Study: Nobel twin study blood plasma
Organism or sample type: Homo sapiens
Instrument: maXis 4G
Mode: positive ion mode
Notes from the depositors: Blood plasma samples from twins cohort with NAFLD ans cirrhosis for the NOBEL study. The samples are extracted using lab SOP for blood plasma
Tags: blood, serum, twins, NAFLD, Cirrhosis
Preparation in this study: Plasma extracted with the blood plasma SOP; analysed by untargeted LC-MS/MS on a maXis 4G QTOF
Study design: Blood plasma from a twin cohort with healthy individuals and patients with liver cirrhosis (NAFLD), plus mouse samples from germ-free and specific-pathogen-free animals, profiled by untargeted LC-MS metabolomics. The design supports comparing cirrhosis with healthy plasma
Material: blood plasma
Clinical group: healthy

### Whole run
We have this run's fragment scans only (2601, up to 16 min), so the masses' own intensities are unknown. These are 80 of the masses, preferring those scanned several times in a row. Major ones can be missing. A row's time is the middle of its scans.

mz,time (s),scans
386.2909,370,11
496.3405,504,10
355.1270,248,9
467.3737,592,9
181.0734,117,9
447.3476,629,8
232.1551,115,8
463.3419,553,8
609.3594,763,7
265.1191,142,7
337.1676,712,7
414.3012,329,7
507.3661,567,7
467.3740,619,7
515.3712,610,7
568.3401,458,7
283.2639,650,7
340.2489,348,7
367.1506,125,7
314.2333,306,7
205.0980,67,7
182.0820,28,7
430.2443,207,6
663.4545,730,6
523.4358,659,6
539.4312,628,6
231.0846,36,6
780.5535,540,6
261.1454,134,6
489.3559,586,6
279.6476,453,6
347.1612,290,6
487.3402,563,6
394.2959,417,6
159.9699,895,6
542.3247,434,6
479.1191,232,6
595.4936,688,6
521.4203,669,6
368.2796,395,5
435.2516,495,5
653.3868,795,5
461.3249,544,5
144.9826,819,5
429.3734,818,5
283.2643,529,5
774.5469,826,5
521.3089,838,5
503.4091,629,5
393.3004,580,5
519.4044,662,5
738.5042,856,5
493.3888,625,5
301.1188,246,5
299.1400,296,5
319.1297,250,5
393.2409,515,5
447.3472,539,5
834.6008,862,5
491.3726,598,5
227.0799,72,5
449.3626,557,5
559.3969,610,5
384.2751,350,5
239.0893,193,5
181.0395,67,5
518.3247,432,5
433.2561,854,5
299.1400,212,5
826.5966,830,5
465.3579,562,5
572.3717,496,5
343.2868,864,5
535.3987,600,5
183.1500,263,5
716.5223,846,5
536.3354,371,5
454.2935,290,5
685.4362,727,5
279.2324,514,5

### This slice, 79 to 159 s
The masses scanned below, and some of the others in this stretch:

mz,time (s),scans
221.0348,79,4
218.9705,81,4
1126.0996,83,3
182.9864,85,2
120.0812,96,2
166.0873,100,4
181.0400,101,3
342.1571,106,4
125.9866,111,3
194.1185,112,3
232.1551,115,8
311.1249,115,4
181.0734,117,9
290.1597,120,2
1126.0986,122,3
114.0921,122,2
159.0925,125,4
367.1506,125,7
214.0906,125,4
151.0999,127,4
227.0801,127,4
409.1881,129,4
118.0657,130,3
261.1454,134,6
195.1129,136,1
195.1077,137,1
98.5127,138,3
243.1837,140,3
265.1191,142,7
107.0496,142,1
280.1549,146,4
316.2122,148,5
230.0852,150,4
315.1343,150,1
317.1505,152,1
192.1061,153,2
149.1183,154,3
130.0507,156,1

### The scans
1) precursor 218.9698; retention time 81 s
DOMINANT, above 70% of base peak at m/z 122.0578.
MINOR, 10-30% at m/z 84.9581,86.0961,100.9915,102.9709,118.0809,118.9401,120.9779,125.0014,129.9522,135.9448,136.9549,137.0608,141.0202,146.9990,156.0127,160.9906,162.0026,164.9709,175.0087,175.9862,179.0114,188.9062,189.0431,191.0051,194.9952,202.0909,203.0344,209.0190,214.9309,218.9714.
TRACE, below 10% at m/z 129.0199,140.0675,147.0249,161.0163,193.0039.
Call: No confident match or formula.

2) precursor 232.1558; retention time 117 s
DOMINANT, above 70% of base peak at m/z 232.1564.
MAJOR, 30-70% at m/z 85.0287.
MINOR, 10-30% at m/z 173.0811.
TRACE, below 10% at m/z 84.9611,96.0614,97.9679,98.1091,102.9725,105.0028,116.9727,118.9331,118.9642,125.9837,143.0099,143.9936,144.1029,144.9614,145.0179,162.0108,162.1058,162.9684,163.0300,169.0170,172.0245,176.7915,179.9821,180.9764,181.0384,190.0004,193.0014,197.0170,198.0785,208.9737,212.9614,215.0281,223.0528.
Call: Fragments are those of a acylcarnitine. Mass fits CAR 4:0, C11H21NO4, as [M+H]+.
Peak assignments:
  85.0287: C4H5O2+
  144.1029: C7H14NO2+ (C4H8O2 lost)
  173.0811: C8H13O4+ (C3H9N lost)
  232.1564: C11H22NO4+ (precursor)

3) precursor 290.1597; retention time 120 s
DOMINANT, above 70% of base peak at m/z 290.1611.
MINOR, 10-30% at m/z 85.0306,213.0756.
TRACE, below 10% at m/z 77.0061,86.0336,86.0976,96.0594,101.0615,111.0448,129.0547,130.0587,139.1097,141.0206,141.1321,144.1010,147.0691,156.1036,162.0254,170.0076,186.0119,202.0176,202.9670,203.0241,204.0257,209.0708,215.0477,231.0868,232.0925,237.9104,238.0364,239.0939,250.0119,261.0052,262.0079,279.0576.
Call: Ion C13H24NO6+, likely [M+H]+ of C13H23NO6; structure open.

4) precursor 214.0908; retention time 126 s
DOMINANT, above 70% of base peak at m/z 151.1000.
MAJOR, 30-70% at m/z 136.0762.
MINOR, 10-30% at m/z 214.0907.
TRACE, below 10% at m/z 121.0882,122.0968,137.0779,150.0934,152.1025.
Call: Ion C10H16NO2S+, likely [M+H]+ of C10H15NO2S; structure open. Class: Pyridines and derivatives.
Candidates for C10H15NO2S [M+H]+, with the chance of each:
  4-methoxy-3,5-dimethyl-2-(methylsulfinylmethyl)pyridine, COc1c(C)cnc(CS(C)=O)c1C (0.27)
  something else (0.73)
Peak assignments:
  122.0968: C8H12N+ (C2H4O2S lost)
  136.0762: C8H10NO+ (C2H6OS lost)
  151.1000: C9H13NO+•
  214.0907: C10H16NO2S+ (precursor)

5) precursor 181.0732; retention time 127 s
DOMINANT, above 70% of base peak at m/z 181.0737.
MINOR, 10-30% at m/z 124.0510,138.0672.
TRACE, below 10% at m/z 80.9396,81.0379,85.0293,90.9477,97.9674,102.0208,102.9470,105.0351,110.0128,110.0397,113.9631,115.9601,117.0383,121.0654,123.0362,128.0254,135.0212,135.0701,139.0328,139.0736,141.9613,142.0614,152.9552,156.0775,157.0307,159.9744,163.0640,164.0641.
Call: Ion C7H9N4O2+, likely [M+H]+ of C7H8N4O2; structure open. Class: Imidazopyrimidines.
Candidates for C7H8N4O2 [M+H]+, with the chance of each:
  Theobromine, Cn1cnc2c1c(=O)[nH]c(=O)n2C (0.21)
  1,9-dimethyl-5H-purine-2,6-dione, CN1C=NC2C(=O)N(C)C(=O)N=C21 (0.08)
  3,9-dimethylpurine-2,6-dione, Cn1cnc2c(=O)[nH]c(=O)n(C)c21 (0.04)
  1,7-dimethyl-9H-purine-6,8-dione, Cn1cnc2[nH]c(=O)n(C)c2c1=O (0.03)
  something else (0.64)
Peak assignments:
  85.0293: C4H5O2+ (C3H4N4 lost)
  124.0510: C5H6N3O+ (C2H3NO lost)
  138.0672: C6H8N3O+ (HNCO lost)
  142.0614: C5H8N3O2+ (C2HN lost)
  181.0737: C7H9N4O2+ (precursor)

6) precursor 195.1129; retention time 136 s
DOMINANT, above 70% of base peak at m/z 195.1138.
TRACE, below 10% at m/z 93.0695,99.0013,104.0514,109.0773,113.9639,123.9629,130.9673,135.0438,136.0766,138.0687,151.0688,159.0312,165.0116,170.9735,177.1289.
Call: Ion C10H15N2O2+, likely [M+H]+ of C10H14N2O2; structure open.

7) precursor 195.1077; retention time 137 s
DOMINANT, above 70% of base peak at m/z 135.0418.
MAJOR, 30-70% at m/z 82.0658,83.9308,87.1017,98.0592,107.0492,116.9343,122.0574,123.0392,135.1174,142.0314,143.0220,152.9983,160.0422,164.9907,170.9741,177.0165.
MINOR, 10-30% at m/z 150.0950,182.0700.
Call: The ion at 98.0592 would be the monomer if this is a proton-bound dimer. Fragments with one fitting formula: 135.1174 C10H15+.

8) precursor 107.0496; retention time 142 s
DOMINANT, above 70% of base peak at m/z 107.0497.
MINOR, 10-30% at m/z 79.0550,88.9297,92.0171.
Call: Ion formula probably C7H7O+.

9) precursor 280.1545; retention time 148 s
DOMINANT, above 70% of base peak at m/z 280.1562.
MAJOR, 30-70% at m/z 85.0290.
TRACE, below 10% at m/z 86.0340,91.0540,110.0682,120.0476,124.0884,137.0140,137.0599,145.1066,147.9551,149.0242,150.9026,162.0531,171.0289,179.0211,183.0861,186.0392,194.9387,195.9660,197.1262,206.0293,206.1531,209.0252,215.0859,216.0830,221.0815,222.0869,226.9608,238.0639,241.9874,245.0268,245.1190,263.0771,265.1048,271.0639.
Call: The ion is C15H22NO4+.
Peak assignments:
  85.0290: C4H5O2+
  91.0540: C7H7+
  149.0242: C8H5O3+
  221.0815: C12H13O4+ (C3H9N lost)
  280.1562: C15H22NO4+ (precursor)

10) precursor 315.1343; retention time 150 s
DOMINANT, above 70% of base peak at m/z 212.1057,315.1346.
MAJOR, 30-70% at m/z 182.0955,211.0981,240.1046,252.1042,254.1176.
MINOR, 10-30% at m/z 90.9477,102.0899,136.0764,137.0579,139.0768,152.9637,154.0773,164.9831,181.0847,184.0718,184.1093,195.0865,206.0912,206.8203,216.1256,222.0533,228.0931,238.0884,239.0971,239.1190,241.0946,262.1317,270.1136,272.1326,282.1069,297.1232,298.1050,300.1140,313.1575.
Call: Ion C17H19N2O4+, likely [M+H]+ of C17H18N2O4; structure open.

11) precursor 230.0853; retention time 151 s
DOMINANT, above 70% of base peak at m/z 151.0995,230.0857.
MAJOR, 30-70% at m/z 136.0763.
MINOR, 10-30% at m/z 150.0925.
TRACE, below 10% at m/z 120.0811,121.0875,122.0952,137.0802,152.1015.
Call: Ion C10H16NO3S+, likely [M+H]+ of C10H15NO3S; structure open.
Candidates for C10H15NO3S [M+H]+, with the chance of each:
  4-methoxy-3,5-dimethyl-2-(methylsulfonylmethyl)pyridine, COc1c(C)cnc(CS(C)(=O)=O)c1C (0.58)
  something else (0.42)
Peak assignments:
  136.0763: C8H10NO+ (C2H6O2S lost)
  150.0925: C9H12NO+ (CH4O2S lost)
  151.0995: C9H13NO+•
  230.0857: C10H16NO3S+ (precursor)

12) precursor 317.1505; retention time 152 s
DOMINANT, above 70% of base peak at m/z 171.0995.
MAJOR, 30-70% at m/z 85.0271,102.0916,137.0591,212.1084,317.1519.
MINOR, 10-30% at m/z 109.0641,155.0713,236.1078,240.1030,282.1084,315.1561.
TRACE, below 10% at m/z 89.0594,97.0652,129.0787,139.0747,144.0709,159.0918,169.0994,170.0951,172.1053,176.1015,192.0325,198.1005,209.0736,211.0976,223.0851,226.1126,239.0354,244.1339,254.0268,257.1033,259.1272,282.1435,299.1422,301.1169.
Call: Fragments with one fitting formula: 159.0918 C10H11N2+, 155.0713 C8H11O3+, 89.0594 C4H9O2+.

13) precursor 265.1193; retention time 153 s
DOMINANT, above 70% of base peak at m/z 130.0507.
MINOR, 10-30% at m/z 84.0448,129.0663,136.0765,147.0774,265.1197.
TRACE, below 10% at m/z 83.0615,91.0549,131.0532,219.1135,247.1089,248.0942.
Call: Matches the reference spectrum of Phenylacetylglutamine. Formula C13H16N2O4, ion [M+H]+, structure N(=C(O)Cc1ccccc1)C(CCC(=N)O)C(=O)O. Belongs to Organic acids and derivatives > Carboxylic acids and derivatives.
Peak assignments:
  83.0615: C4H7N2+
  84.0448: C4H6NO+
  91.0549: C7H7+ benzyl/tropylium
  129.0663: C5H9N2O2+
  130.0507: C5H8NO3+ from *C(CCC(=N)O)C(=O)O
  136.0765: C8H10NO+ from *N=C(O)Cc1ccccc1
  147.0774: C5H11N2O3+
  219.1135: C12H15N2O2+ (CH2O2 lost)
  247.1089: C13H15N2O3+ (H2O lost)
  248.0942: C13H14NO4+ (NH3 lost)
  265.1197: C13H17N2O4+ (precursor)

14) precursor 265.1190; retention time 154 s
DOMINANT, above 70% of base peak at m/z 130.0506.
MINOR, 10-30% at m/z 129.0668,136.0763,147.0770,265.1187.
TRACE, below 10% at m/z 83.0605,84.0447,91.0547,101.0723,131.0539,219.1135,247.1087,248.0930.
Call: [M+H]+, C13H16N2O4, N=C(O)CCC(N=C(O)Cc1ccccc1)C(=O)O, Phenylacetylglutamine [level 2]. Belongs to Organic acids and derivatives > Carboxylic acids and derivatives.
Peak assignments:
  83.0605: C4H7N2+
  84.0447: C4H6NO+
  91.0547: C7H7+ benzyl/tropylium
  101.0723: C4H9N2O+
  129.0668: C5H9N2O2+
  130.0506: C5H8NO3+ from *C(CCC(=N)O)C(=O)O
  136.0763: C8H10NO+ from *N=C(O)Cc1ccccc1
  147.0770: C5H11N2O3+
  219.1135: C12H15N2O2+ (CH2O2 lost)
  247.1087: C13H15N2O3+ (H2O lost)
  248.0930: C13H14NO4+ (NH3 lost)
  265.1187: C13H17N2O4+ (precursor)

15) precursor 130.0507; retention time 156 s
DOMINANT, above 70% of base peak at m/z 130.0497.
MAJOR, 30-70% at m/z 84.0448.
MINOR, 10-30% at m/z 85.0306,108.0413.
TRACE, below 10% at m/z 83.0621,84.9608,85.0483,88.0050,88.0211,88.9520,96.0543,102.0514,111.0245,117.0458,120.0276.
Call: The ion is C5H8NO3+. Possibly formed in the source.

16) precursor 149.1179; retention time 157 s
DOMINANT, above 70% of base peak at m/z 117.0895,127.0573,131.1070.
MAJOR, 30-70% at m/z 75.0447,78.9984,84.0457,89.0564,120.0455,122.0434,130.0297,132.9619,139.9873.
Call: Ion C7H17O3+, likely [M+H]+ of C7H16O3; structure open.

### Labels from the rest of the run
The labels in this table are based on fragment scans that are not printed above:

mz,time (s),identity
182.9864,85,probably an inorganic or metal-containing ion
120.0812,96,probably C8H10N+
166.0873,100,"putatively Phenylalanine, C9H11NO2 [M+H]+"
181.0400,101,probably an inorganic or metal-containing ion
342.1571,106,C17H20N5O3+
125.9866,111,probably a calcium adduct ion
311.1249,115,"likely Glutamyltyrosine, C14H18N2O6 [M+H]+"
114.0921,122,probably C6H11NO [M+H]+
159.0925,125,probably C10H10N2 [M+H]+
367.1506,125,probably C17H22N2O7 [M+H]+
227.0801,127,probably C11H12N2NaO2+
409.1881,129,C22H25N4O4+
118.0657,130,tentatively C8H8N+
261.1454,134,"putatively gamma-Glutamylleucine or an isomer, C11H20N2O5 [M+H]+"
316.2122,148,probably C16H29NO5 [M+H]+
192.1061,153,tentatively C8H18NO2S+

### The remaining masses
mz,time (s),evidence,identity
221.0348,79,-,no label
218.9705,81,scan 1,no label
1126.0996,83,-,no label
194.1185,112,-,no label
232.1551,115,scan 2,"CAR 4:0, C11H21NO4 [M+H]+"
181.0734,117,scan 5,probably C7H8N4O2 [M+H]+
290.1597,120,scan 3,probably C13H23NO6 [M+H]+
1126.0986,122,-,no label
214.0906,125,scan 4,probably C10H15NO2S [M+H]+
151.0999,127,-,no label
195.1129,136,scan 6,probably C10H14N2O2 [M+H]+
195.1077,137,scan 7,no label
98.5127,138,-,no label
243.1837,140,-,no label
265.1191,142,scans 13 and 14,"putatively Phenylacetylglutamine, C13H16N2O4 [M+H]+"
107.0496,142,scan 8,tentatively C7H7O+
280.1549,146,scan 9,C15H22NO4+
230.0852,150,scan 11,probably C10H15NO3S [M+H]+
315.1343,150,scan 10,probably C17H18N2O4 [M+H]+
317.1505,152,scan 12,no label
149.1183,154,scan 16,probably C7H16O3 [M+H]+
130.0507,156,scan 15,probably C5H8NO3+